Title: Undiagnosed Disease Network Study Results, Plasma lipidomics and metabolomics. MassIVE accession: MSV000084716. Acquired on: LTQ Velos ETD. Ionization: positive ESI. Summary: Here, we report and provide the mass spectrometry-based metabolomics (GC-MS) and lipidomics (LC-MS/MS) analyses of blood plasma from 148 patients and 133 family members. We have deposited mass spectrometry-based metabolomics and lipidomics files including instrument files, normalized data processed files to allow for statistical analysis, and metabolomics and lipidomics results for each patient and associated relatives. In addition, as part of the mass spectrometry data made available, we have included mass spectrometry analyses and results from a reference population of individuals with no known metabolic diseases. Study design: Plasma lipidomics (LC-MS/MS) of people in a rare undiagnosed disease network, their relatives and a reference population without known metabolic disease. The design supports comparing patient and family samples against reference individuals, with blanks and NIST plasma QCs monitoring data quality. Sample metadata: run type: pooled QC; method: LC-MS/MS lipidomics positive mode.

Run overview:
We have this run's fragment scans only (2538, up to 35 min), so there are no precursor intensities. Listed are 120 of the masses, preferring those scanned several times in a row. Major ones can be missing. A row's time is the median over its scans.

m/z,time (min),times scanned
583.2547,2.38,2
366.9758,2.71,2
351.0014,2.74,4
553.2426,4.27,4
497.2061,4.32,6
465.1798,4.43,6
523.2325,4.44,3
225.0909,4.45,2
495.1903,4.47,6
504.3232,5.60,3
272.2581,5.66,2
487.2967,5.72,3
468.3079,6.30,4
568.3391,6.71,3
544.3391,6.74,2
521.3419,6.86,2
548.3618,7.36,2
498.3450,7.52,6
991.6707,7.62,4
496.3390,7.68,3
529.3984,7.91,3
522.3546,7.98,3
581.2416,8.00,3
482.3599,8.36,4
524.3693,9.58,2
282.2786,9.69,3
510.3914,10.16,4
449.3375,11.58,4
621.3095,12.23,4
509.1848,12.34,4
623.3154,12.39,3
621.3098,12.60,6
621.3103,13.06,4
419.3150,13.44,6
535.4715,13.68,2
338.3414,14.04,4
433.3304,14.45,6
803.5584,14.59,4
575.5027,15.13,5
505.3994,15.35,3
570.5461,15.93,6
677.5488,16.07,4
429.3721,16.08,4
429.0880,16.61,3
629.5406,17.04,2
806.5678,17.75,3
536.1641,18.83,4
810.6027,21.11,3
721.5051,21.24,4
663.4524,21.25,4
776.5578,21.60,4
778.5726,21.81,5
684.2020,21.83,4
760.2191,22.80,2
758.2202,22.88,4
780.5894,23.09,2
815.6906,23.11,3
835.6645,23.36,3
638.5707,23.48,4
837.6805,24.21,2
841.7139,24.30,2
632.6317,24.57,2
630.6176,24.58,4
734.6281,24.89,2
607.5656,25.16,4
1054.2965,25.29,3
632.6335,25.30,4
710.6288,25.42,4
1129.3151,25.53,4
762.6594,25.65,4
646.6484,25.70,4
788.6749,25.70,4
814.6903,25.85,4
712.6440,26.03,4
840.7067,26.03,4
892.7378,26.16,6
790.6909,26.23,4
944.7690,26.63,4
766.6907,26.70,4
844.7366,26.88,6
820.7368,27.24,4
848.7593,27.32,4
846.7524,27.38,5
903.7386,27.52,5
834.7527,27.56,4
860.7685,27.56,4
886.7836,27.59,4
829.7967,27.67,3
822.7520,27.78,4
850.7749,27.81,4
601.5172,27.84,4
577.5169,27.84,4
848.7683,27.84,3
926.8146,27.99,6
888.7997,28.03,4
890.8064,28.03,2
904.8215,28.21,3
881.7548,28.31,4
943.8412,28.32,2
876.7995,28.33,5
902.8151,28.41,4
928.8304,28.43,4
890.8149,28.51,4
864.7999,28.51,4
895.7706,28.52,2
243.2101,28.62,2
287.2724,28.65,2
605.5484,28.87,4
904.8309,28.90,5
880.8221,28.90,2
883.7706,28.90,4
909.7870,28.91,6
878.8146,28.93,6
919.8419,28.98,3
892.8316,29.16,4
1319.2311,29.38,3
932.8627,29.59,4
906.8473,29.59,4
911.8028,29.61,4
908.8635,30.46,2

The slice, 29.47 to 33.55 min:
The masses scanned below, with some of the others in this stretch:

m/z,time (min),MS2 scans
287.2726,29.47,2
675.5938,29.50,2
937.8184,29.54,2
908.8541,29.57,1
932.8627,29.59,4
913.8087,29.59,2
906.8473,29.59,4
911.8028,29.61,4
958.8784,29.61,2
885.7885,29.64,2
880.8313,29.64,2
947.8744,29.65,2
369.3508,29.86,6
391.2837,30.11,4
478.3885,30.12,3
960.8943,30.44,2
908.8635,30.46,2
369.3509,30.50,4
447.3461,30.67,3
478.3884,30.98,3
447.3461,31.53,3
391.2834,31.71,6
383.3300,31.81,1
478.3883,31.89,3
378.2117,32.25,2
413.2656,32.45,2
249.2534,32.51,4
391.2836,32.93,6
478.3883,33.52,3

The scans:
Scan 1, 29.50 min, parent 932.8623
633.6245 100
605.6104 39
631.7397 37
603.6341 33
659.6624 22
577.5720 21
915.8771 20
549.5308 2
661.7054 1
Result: Best ion formula, uncertain: C59H114NO6+. A better scan would help confirm this.

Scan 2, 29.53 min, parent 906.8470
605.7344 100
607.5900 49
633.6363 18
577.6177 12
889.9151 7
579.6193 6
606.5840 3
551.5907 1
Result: Ion formula C57H112NO6+; adduct and structure open. A better scan would help confirm this.

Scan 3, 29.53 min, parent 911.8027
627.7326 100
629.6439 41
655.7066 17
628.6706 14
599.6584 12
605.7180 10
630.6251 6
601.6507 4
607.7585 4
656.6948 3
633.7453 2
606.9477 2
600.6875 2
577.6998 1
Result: Ion formula C57H108NaO6+; adduct and structure open. A better scan would help confirm this.

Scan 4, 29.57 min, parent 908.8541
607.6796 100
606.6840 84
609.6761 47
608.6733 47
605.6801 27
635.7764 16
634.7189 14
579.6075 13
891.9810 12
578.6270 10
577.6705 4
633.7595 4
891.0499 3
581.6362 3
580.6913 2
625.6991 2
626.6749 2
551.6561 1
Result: Best ion formula, uncertain: C57H112NO6+. The selected precursor is its M+2 isotope peak.

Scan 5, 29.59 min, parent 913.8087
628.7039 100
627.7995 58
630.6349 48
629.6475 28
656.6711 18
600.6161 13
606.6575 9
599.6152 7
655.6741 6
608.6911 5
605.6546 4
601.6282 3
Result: Best ion formula, uncertain: C57H108NaO6+. The selected precursor is its M+2 isotope peak.

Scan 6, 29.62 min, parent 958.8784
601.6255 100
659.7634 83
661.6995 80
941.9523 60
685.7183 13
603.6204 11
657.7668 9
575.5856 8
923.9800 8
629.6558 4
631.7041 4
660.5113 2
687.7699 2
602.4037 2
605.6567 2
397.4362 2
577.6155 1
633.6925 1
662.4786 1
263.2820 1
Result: Best ion formula, uncertain: C61H116NO6+. A better scan would help confirm this.

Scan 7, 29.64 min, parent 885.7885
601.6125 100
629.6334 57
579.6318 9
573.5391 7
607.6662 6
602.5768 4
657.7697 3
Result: Ion formula C55H106NaO6+; adduct and structure open. A better scan would help confirm this.

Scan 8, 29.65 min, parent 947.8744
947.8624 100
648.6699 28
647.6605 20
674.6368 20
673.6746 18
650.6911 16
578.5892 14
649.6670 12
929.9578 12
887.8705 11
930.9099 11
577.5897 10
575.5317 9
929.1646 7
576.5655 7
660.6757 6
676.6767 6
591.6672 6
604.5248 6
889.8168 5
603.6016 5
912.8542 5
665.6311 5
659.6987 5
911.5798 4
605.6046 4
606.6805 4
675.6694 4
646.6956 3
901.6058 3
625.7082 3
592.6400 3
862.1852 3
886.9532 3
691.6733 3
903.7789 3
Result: Best ion formula, uncertain: C59H115N2O6+. Another ion of the same compound would help confirm this.

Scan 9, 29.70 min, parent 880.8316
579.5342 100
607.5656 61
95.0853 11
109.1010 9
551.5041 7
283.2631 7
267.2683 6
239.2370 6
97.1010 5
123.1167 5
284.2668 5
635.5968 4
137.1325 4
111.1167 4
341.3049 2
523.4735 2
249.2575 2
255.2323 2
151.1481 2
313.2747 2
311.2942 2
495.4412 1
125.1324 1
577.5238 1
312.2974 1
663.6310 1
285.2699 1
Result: Lipid: TG 52:0 (C55H106O6, [M+NH4]+).
Peak assignments:
m/z 95.0853 C7H11+
m/z 97.1010 C7H13+
m/z 109.1010 C8H13+
m/z 123.1167 C9H15+
m/z 239.2370 C16H31O+
m/z 267.2683 C18H35O+
m/z 283.2631 C18H35O2+
m/z 551.5041 C35H67O4+
m/z 579.5342 C37H71O4+
m/z 607.5656 C39H75O4+

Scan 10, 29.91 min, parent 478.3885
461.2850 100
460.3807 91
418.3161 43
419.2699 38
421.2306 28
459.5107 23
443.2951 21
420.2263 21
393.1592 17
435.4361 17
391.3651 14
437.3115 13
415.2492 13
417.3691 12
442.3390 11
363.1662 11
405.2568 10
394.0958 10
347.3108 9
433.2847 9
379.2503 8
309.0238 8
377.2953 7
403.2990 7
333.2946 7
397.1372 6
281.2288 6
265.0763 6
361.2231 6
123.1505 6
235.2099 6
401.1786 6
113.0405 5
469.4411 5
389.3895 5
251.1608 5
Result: Best ion formula, uncertain: C29H52NO4+.

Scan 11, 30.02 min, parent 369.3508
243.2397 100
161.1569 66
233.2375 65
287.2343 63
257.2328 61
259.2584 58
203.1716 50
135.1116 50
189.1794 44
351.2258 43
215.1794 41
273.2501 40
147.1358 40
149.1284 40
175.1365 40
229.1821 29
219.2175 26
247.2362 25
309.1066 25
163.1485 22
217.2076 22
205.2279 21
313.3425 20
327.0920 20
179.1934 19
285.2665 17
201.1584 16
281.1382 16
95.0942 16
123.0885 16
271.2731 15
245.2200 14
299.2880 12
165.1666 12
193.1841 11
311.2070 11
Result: Best ion formula, uncertain: C27H45+. A better scan would help confirm this. Some main peaks are unassigned, so the spectrum may be mixed.

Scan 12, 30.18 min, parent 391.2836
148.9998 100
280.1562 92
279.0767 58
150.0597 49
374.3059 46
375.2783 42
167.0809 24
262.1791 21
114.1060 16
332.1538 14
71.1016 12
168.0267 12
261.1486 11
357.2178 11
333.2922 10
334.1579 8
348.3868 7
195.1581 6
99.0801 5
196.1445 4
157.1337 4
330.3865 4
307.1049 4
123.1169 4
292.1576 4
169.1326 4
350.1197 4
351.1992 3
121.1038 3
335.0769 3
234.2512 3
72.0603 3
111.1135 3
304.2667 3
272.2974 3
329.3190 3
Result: Best ion formula, uncertain: C24H39O4+. Some main peaks are unassigned, so the spectrum may be mixed.

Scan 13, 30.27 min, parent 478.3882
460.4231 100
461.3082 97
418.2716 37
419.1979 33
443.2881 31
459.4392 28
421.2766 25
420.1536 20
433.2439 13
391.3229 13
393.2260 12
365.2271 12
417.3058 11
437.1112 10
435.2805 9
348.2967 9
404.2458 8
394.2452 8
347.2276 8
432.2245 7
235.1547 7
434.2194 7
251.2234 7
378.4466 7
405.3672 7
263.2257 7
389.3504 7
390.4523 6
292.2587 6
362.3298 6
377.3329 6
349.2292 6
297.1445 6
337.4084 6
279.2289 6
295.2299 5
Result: Best ion formula, uncertain: C29H52NO4+. A better scan would help confirm this.

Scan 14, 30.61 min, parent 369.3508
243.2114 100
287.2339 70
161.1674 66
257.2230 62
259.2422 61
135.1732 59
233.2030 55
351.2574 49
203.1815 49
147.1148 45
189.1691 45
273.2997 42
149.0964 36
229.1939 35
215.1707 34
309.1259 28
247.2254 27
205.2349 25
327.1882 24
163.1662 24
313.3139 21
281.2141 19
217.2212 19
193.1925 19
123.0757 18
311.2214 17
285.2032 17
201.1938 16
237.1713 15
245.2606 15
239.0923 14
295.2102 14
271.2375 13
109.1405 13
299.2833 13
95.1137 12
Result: Best ion formula, uncertain: C27H45+. Some main peaks are unassigned, so the spectrum may be mixed.

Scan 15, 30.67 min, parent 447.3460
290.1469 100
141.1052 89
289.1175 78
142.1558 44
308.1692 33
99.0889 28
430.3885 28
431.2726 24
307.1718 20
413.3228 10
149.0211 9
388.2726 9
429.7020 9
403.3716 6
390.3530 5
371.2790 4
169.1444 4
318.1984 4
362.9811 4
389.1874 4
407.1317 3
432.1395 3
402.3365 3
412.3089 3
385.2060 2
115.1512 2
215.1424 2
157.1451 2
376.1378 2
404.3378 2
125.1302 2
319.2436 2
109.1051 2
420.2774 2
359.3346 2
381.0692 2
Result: Best ion formula, uncertain: C28H47O4+. A better scan would help confirm this. Some main peaks are unassigned, so the spectrum may be mixed.

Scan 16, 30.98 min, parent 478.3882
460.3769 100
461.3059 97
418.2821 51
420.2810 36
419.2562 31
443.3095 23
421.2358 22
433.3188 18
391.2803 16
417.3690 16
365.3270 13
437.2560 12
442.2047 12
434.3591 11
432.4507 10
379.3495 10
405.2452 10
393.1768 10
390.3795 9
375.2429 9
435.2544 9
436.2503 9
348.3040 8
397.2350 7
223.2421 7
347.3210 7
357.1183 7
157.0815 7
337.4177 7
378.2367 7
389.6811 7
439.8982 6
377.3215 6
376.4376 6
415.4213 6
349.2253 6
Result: Best ion formula, uncertain: C29H52NO4+.

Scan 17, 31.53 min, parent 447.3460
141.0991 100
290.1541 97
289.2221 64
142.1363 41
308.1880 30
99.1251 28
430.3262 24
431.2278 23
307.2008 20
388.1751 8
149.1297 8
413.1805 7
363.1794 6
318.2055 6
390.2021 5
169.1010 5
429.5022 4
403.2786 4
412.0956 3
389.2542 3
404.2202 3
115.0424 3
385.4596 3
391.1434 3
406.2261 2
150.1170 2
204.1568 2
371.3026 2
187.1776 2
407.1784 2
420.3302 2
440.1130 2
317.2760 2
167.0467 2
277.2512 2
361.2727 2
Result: Best ion formula, uncertain: C28H47O4+. A better scan would help confirm this. Some main peaks are unassigned, so the spectrum may be mixed.

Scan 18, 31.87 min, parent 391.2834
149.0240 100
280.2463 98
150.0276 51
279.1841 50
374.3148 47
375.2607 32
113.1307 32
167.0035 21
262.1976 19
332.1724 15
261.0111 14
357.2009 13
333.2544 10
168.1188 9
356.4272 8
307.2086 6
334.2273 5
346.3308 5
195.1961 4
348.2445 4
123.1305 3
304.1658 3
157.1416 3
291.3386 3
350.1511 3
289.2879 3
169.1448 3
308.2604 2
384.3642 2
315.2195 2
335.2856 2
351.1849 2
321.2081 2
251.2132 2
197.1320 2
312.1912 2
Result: Ion C24H39O4+, likely [M+H]+ of C24H38O4; structure open. Some main peaks are unassigned, so the spectrum may be mixed.

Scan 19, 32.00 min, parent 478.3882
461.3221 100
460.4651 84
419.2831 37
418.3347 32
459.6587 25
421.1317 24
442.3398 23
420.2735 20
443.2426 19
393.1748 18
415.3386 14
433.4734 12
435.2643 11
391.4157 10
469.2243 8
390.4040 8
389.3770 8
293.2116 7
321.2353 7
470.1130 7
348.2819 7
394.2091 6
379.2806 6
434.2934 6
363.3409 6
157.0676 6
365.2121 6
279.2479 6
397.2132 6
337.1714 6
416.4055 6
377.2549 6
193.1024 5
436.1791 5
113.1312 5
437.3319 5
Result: Best ion formula, uncertain: C29H52NO4+.

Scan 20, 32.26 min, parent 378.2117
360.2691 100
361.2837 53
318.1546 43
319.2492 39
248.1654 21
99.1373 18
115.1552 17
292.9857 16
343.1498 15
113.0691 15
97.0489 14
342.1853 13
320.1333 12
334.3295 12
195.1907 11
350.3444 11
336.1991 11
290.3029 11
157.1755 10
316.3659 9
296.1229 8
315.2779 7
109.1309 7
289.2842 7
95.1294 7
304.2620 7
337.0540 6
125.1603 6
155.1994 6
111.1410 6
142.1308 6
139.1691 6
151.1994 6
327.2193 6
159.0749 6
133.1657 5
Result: Best ion formula, uncertain: C17H32NO8+. A better scan would help confirm this.

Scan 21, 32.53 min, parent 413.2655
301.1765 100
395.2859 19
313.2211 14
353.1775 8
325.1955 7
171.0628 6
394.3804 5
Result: Ion C24H38NaO4+, likely [M+Na]+ of C24H38O4; structure open. Estimated probability 0.70.
Peak assignments:
m/z 171.0628 C6H12NaO4+
m/z 301.1765 C17H26NaO3+

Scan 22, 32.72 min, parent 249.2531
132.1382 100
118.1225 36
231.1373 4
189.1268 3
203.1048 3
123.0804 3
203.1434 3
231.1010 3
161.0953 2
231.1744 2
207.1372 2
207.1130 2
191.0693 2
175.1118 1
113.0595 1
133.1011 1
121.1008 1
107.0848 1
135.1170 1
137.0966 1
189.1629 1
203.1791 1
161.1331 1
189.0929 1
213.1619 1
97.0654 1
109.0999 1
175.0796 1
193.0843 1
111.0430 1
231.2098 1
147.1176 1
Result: By mass alone: 132.1382 C7H18NO+, 118.1225 C6H16NO+.

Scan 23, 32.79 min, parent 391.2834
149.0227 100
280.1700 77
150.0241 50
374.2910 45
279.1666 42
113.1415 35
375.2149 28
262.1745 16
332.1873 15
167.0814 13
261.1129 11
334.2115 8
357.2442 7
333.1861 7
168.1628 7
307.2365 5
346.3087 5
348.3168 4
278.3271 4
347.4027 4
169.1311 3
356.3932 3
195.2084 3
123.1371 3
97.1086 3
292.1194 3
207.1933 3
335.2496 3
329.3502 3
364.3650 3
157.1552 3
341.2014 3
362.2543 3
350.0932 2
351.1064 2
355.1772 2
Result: Ion C24H39O4+, likely [M+H]+ of C24H38O4; structure open. Some main peaks are unassigned, so the spectrum may be mixed.

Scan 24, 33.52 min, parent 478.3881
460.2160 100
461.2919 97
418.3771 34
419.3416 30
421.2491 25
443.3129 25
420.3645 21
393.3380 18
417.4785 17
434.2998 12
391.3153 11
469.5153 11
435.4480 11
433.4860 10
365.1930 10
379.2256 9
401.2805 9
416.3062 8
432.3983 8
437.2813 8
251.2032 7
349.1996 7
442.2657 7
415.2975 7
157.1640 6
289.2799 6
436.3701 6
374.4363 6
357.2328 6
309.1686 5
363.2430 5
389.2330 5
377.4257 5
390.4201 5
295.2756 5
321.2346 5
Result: Best ion formula, uncertain: C29H52NO4+.

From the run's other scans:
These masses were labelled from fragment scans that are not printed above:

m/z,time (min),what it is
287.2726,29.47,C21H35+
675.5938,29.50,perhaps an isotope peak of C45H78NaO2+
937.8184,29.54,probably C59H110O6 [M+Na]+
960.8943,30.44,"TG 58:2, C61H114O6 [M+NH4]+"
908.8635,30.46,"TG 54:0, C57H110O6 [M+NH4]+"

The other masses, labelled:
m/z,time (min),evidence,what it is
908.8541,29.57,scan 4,perhaps an isotope peak of C57H112NO6+
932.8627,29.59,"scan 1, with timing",probably [M+NH4]+ of the molecule that gives 937.8184 (C59H110O6)
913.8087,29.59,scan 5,perhaps an isotope peak of C57H108NaO6+
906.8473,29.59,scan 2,probably C57H112NO6+
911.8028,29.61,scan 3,probably C57H108NaO6+
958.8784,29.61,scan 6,tentatively C61H116NO6+
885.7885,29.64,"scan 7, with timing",probably [M+Na]+ of the molecule that gives 880.8313 (TG 52:0)
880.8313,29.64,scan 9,"TG 52:0, C55H106O6 [M+NH4]+"
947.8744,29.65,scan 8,tentatively C59H115N2O6+
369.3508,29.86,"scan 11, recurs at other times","tentatively C27H45+ (the spectrum may be mixed) (perhaps background, or a peak's tail)"
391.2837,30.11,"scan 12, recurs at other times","tentatively C24H39O4+ (the spectrum may be mixed) (perhaps background, or a peak's tail)"
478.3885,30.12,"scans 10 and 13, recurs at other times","tentatively C29H52NO4+ (perhaps background, or a peak's tail)"
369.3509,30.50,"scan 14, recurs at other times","tentatively C27H45+ (the spectrum may be mixed) (perhaps background, or a peak's tail)"
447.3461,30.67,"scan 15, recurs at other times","tentatively C28H47O4+ (the spectrum may be mixed) (perhaps background, or a peak's tail)"
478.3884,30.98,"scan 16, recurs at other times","tentatively C29H52NO4+ (perhaps background, or a peak's tail)"
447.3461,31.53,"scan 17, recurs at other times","tentatively C28H47O4+ (the spectrum may be mixed) (perhaps background, or a peak's tail)"
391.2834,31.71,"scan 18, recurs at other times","probably C24H38O4 [M+H]+ (the spectrum may be mixed) (perhaps background, or a peak's tail)"
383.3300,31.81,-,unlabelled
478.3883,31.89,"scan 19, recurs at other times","tentatively C29H52NO4+ (perhaps background, or a peak's tail)"
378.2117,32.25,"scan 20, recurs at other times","tentatively C17H32NO8+ (perhaps background, or a peak's tail)"
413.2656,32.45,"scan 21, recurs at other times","probably C24H38O4 [M+Na]+ (perhaps background, or a peak's tail)"
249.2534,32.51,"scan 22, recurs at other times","unlabelled (perhaps background, or a peak's tail)"
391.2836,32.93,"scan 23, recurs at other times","probably C24H38O4 [M+H]+ (the spectrum may be mixed) (perhaps background, or a peak's tail)"
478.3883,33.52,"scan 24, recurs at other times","tentatively C29H52NO4+ (perhaps background, or a peak's tail)"

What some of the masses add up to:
- At 29.54 min, 2 masses probably come from one molecule, C59H110O6: 937.8184 [M+Na]+ and 932.8627 [M+NH4]+.
- At 29.64 min, 2 masses probably come from one molecule, TG 52:0 (C55H106O6): 880.8313 [M+NH4]+ and 885.7885 [M+Na]+.